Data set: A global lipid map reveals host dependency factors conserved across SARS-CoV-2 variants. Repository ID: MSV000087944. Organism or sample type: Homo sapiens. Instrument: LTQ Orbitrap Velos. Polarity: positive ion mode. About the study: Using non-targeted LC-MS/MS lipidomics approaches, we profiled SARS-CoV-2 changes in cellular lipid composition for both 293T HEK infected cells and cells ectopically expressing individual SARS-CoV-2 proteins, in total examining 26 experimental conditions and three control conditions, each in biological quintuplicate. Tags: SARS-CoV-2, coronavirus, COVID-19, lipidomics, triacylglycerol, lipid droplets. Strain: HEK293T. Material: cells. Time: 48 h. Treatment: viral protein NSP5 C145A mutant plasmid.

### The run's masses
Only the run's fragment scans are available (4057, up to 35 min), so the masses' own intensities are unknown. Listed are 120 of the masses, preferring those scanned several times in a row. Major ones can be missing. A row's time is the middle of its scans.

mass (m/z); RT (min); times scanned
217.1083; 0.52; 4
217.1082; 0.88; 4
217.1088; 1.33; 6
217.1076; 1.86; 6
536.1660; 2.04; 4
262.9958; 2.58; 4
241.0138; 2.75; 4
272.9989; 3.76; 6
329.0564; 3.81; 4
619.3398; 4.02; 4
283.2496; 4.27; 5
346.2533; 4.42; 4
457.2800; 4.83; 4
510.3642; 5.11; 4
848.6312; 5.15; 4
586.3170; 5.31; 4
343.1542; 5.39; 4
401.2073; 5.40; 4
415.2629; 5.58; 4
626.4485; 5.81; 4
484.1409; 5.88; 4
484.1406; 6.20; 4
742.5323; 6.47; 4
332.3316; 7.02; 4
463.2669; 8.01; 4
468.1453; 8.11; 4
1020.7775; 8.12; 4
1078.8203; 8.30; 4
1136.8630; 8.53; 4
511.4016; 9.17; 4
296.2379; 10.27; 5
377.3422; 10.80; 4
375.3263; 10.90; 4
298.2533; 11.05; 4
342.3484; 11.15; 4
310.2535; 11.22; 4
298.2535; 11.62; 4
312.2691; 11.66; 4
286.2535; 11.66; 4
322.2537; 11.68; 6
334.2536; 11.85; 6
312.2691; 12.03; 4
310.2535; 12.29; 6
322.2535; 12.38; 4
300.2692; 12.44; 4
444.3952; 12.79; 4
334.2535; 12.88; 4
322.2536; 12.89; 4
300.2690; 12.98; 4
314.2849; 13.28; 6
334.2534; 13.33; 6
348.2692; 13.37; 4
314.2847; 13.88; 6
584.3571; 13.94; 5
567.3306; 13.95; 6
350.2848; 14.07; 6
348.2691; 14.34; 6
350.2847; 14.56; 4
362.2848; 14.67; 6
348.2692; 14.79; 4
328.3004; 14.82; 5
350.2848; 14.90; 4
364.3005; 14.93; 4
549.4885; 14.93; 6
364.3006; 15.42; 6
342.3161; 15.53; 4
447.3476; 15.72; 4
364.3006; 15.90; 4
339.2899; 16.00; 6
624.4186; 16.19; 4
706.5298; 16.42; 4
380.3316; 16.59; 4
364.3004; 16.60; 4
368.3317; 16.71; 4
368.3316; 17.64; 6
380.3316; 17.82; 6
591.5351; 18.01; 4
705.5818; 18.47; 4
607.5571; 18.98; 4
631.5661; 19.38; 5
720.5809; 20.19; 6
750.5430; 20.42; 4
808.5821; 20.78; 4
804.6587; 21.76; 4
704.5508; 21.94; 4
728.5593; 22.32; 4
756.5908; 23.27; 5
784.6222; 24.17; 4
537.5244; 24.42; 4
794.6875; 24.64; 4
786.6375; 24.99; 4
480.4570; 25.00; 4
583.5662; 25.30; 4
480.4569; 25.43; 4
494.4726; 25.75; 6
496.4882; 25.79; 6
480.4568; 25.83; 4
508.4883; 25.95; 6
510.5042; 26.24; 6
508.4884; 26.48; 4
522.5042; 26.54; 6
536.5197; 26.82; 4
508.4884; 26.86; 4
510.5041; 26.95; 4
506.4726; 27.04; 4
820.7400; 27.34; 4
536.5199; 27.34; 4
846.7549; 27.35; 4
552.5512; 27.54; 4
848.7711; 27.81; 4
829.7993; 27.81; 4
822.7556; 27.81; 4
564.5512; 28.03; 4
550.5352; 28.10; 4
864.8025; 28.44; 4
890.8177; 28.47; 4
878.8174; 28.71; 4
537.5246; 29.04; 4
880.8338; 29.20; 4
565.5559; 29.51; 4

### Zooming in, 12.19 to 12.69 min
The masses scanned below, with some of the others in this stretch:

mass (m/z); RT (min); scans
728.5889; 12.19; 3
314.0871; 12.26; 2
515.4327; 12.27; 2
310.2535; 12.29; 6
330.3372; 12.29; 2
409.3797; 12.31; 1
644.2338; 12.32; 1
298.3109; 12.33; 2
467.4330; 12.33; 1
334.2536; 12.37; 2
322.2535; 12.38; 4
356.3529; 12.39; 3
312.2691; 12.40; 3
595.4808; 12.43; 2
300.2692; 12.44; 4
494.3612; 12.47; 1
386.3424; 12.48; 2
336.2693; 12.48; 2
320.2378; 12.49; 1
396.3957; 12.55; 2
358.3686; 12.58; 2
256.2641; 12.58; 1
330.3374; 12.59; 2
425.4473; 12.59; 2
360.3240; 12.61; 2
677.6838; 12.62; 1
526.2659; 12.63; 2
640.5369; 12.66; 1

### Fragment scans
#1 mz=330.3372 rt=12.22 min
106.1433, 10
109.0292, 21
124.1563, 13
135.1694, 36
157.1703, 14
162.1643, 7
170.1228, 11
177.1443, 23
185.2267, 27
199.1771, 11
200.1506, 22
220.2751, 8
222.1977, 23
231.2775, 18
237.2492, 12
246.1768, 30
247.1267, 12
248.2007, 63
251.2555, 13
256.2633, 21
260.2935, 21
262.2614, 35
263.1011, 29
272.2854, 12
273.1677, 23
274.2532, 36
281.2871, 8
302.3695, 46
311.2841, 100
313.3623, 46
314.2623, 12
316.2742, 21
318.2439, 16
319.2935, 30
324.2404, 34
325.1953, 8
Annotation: Ion formula probably C20H44NO2+. Much of the strong signal is not assigned to this ion.

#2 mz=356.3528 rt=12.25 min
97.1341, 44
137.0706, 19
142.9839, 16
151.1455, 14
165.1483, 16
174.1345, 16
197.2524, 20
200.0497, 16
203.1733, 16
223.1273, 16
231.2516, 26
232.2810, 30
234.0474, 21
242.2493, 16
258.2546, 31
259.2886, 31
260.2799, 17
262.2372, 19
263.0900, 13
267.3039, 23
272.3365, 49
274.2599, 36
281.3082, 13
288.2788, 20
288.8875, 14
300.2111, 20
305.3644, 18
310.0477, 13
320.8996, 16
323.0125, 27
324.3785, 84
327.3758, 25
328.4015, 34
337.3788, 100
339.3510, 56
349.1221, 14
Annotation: Ion formula probably C22H46NO2+. Much of the strong signal is not assigned to this ion.

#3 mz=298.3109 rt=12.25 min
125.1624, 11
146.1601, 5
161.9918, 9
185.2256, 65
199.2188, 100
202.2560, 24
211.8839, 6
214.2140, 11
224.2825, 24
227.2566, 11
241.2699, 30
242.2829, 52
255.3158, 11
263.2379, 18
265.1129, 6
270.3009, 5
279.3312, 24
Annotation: Ion formula probably C19H40NO+. Much of the strong signal is not assigned to this ion.

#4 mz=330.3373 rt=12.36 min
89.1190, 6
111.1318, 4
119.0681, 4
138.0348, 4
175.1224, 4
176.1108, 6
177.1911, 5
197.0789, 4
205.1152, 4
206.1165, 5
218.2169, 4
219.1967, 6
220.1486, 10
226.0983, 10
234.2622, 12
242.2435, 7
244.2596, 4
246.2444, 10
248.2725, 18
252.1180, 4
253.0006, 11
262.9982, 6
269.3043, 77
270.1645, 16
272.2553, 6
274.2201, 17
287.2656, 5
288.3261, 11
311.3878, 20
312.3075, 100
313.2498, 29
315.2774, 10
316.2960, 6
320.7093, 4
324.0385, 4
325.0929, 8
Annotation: Ion formula probably C20H44NO2+. Much of the strong signal is not assigned to this ion.

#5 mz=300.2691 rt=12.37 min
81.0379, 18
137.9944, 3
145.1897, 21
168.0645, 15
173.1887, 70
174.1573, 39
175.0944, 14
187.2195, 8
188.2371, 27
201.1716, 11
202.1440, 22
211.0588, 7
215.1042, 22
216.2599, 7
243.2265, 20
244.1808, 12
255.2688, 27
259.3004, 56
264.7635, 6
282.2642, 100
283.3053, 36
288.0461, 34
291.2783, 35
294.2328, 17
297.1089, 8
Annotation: Ion formula probably C21H34N+. A better scan would help confirm this. Much of the strong signal is not assigned to this ion.

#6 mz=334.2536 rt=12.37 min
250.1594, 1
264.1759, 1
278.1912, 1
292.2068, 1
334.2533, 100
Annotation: Ion formula probably C24H32N+.
Peak formulas, by exact mass:
  334.2533: C24H32N+ precursor
  292.2068: C21H26N+ (C3H6 lost)
  278.1912: C20H24N+ (C4H8 lost)
  264.1759: C19H22N+ (C5H10 lost)
  250.1594: C18H20N+ (C6H12 lost)

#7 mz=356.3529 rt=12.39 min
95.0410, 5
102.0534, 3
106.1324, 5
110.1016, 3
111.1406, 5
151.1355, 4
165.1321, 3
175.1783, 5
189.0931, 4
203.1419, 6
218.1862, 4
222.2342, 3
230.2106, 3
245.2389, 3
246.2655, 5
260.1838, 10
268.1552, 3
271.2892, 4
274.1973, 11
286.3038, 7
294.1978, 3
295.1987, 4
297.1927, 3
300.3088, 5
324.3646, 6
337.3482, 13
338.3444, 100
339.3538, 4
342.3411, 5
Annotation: Ion formula probably C22H46NO2+.

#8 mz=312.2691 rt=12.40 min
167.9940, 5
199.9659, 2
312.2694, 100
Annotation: Ion formula probably C22H34N+. May be an in-source fragment.

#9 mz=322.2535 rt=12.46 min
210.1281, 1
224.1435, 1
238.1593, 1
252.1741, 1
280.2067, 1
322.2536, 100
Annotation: Ion formula C23H32N+; adduct and structure open.
Peak formulas, by exact mass:
  322.2536: C23H32N+ precursor
  280.2067: C20H26N+ (C3H6 lost)
  252.1741: C18H22N+ (C5H10 lost)
  238.1593: C17H20N+ (C6H12 lost)
  224.1435: C16H18N+ (C7H14 lost)
  210.1281: C15H16N+

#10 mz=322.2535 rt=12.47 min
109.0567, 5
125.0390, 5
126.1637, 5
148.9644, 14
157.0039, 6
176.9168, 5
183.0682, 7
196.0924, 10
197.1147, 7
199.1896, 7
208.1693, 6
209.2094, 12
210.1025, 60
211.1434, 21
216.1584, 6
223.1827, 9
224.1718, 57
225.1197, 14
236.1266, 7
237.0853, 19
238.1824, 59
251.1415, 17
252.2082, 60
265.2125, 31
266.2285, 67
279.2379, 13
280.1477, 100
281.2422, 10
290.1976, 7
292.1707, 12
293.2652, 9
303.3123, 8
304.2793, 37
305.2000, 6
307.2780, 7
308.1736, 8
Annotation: Ion formula C23H32N+; adduct and structure open. A better scan would help confirm this. Much of the strong signal is not assigned to this ion.

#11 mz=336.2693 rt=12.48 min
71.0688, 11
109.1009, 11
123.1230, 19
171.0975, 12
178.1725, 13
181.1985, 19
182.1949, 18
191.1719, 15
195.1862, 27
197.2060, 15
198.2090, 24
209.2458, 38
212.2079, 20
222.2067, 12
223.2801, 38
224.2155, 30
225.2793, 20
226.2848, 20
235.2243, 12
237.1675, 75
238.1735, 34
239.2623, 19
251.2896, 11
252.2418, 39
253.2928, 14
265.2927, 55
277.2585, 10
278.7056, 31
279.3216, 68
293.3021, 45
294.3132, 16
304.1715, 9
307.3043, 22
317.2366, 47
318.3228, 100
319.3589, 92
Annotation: Low-mass fragments fit 109.1009 C8H13+.

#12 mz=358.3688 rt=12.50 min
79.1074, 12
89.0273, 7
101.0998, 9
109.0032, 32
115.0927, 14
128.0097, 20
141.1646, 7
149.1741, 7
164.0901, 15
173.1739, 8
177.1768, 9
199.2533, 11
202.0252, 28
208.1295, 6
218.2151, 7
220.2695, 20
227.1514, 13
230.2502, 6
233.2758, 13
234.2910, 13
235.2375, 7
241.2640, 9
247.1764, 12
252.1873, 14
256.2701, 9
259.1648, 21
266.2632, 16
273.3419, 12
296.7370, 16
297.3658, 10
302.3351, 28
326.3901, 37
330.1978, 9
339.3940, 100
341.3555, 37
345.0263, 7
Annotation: Ion formula probably C22H48NO2+. Much of the strong signal is not assigned to this ion.

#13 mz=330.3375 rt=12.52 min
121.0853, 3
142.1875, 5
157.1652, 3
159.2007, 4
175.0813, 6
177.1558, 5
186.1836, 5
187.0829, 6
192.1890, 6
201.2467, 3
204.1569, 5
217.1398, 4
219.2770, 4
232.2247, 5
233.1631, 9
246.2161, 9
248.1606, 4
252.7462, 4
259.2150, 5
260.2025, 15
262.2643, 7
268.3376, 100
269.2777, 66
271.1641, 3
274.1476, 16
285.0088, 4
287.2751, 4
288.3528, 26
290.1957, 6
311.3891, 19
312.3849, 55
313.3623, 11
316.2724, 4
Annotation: Ion formula probably C20H44NO2+. Much of the strong signal is not assigned to this ion.

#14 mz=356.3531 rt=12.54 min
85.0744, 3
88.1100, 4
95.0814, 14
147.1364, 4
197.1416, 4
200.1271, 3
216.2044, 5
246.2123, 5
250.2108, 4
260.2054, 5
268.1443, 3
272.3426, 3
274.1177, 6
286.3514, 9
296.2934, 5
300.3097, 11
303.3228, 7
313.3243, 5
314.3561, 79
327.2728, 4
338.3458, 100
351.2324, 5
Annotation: Ion formula probably C22H46NO2+.

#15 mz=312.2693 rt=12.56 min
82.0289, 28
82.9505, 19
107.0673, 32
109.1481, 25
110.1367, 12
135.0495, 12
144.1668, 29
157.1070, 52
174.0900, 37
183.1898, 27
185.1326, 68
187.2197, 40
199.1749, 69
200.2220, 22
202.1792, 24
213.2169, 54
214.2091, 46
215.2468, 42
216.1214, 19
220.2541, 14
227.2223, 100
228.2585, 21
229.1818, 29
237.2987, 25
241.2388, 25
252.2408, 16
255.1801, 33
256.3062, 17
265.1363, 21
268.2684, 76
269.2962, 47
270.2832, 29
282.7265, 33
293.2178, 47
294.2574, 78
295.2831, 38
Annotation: Low-mass fragments fit 82.0289 C4H4NO+.

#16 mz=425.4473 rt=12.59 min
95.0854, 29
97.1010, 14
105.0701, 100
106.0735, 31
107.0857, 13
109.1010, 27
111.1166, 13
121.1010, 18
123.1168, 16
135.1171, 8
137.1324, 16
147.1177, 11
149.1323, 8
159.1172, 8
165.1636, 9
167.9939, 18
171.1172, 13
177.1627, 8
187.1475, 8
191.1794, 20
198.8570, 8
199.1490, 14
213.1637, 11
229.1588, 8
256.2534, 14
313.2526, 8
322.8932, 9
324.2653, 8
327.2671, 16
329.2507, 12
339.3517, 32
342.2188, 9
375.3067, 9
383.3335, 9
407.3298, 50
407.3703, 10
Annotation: Ion formula probably C27H57N2O+. A better scan would help confirm this.
Peak formulas, by exact mass:
  191.1794: C14H23+
  165.1636: C12H21+
  149.1323: C11H17+
  147.1177: C11H15+
  137.1324: C10H17+
  135.1171: C10H15+
  123.1168: C9H15+
  121.1010: C9H13+
  111.1166: C8H15+
  109.1010: C8H13+
  107.0857: C8H11+
  105.0701: C8H9+
  97.1010: C7H13+
  95.0854: C7H11+

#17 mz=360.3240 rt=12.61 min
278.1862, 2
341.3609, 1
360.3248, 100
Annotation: Ion formula probably C22H43NNaO+. This ion alone may not settle the call.

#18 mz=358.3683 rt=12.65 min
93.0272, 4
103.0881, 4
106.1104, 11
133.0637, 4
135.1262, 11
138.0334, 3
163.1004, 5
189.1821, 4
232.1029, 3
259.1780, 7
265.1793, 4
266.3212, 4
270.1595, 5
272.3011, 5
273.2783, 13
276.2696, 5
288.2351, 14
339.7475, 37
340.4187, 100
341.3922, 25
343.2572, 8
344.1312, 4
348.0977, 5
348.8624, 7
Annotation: Ion formula probably C22H48NO2+. Much of the strong signal is not assigned to this ion.

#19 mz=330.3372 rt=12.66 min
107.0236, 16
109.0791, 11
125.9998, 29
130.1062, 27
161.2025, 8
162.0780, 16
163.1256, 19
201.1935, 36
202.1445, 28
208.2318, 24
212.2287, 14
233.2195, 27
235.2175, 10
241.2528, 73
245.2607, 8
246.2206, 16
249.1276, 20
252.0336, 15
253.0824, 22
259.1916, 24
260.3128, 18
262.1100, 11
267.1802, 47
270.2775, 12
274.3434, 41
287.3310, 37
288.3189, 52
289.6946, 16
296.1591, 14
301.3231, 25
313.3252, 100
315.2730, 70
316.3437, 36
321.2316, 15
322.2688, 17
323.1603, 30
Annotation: Ion formula probably C20H44NO2+. Much of the strong signal is not assigned to this ion.

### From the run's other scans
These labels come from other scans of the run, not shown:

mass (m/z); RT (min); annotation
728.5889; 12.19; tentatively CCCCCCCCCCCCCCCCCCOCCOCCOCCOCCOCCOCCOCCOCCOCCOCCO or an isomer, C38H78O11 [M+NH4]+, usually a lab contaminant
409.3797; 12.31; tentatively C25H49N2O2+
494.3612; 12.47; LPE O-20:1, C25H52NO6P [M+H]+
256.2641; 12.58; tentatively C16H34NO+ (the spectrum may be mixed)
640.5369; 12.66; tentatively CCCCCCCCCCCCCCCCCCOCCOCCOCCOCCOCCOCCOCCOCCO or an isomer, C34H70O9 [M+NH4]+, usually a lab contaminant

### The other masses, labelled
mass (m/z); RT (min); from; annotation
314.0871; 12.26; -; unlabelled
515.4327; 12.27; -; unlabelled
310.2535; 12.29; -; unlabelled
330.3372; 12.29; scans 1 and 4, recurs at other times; tentatively C20H44NO2+ (the spectrum may be mixed) (perhaps background, or a peak's tail)
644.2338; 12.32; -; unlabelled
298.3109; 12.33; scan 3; tentatively C19H40NO+ (the spectrum may be mixed)
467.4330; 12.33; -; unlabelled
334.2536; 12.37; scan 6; tentatively C24H32N+
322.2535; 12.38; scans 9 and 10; C23H32N+
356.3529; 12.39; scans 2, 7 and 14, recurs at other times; tentatively C22H46NO2+ (the spectrum may be mixed) (perhaps background, or a peak's tail)
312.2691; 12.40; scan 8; tentatively C22H34N+
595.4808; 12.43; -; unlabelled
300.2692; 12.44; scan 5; tentatively C21H34N+ (the spectrum may be mixed)
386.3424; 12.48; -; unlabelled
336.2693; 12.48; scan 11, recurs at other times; unlabelled (perhaps background, or a peak's tail)
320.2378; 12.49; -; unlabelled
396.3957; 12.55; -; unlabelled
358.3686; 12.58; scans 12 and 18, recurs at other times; tentatively C22H48NO2+ (the spectrum may be mixed) (perhaps background, or a peak's tail)
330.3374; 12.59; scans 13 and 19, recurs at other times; tentatively C20H44NO2+ (the spectrum may be mixed) (perhaps background, or a peak's tail)
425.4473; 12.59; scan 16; tentatively C27H57N2O+
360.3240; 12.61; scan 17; tentatively C22H43NNaO+
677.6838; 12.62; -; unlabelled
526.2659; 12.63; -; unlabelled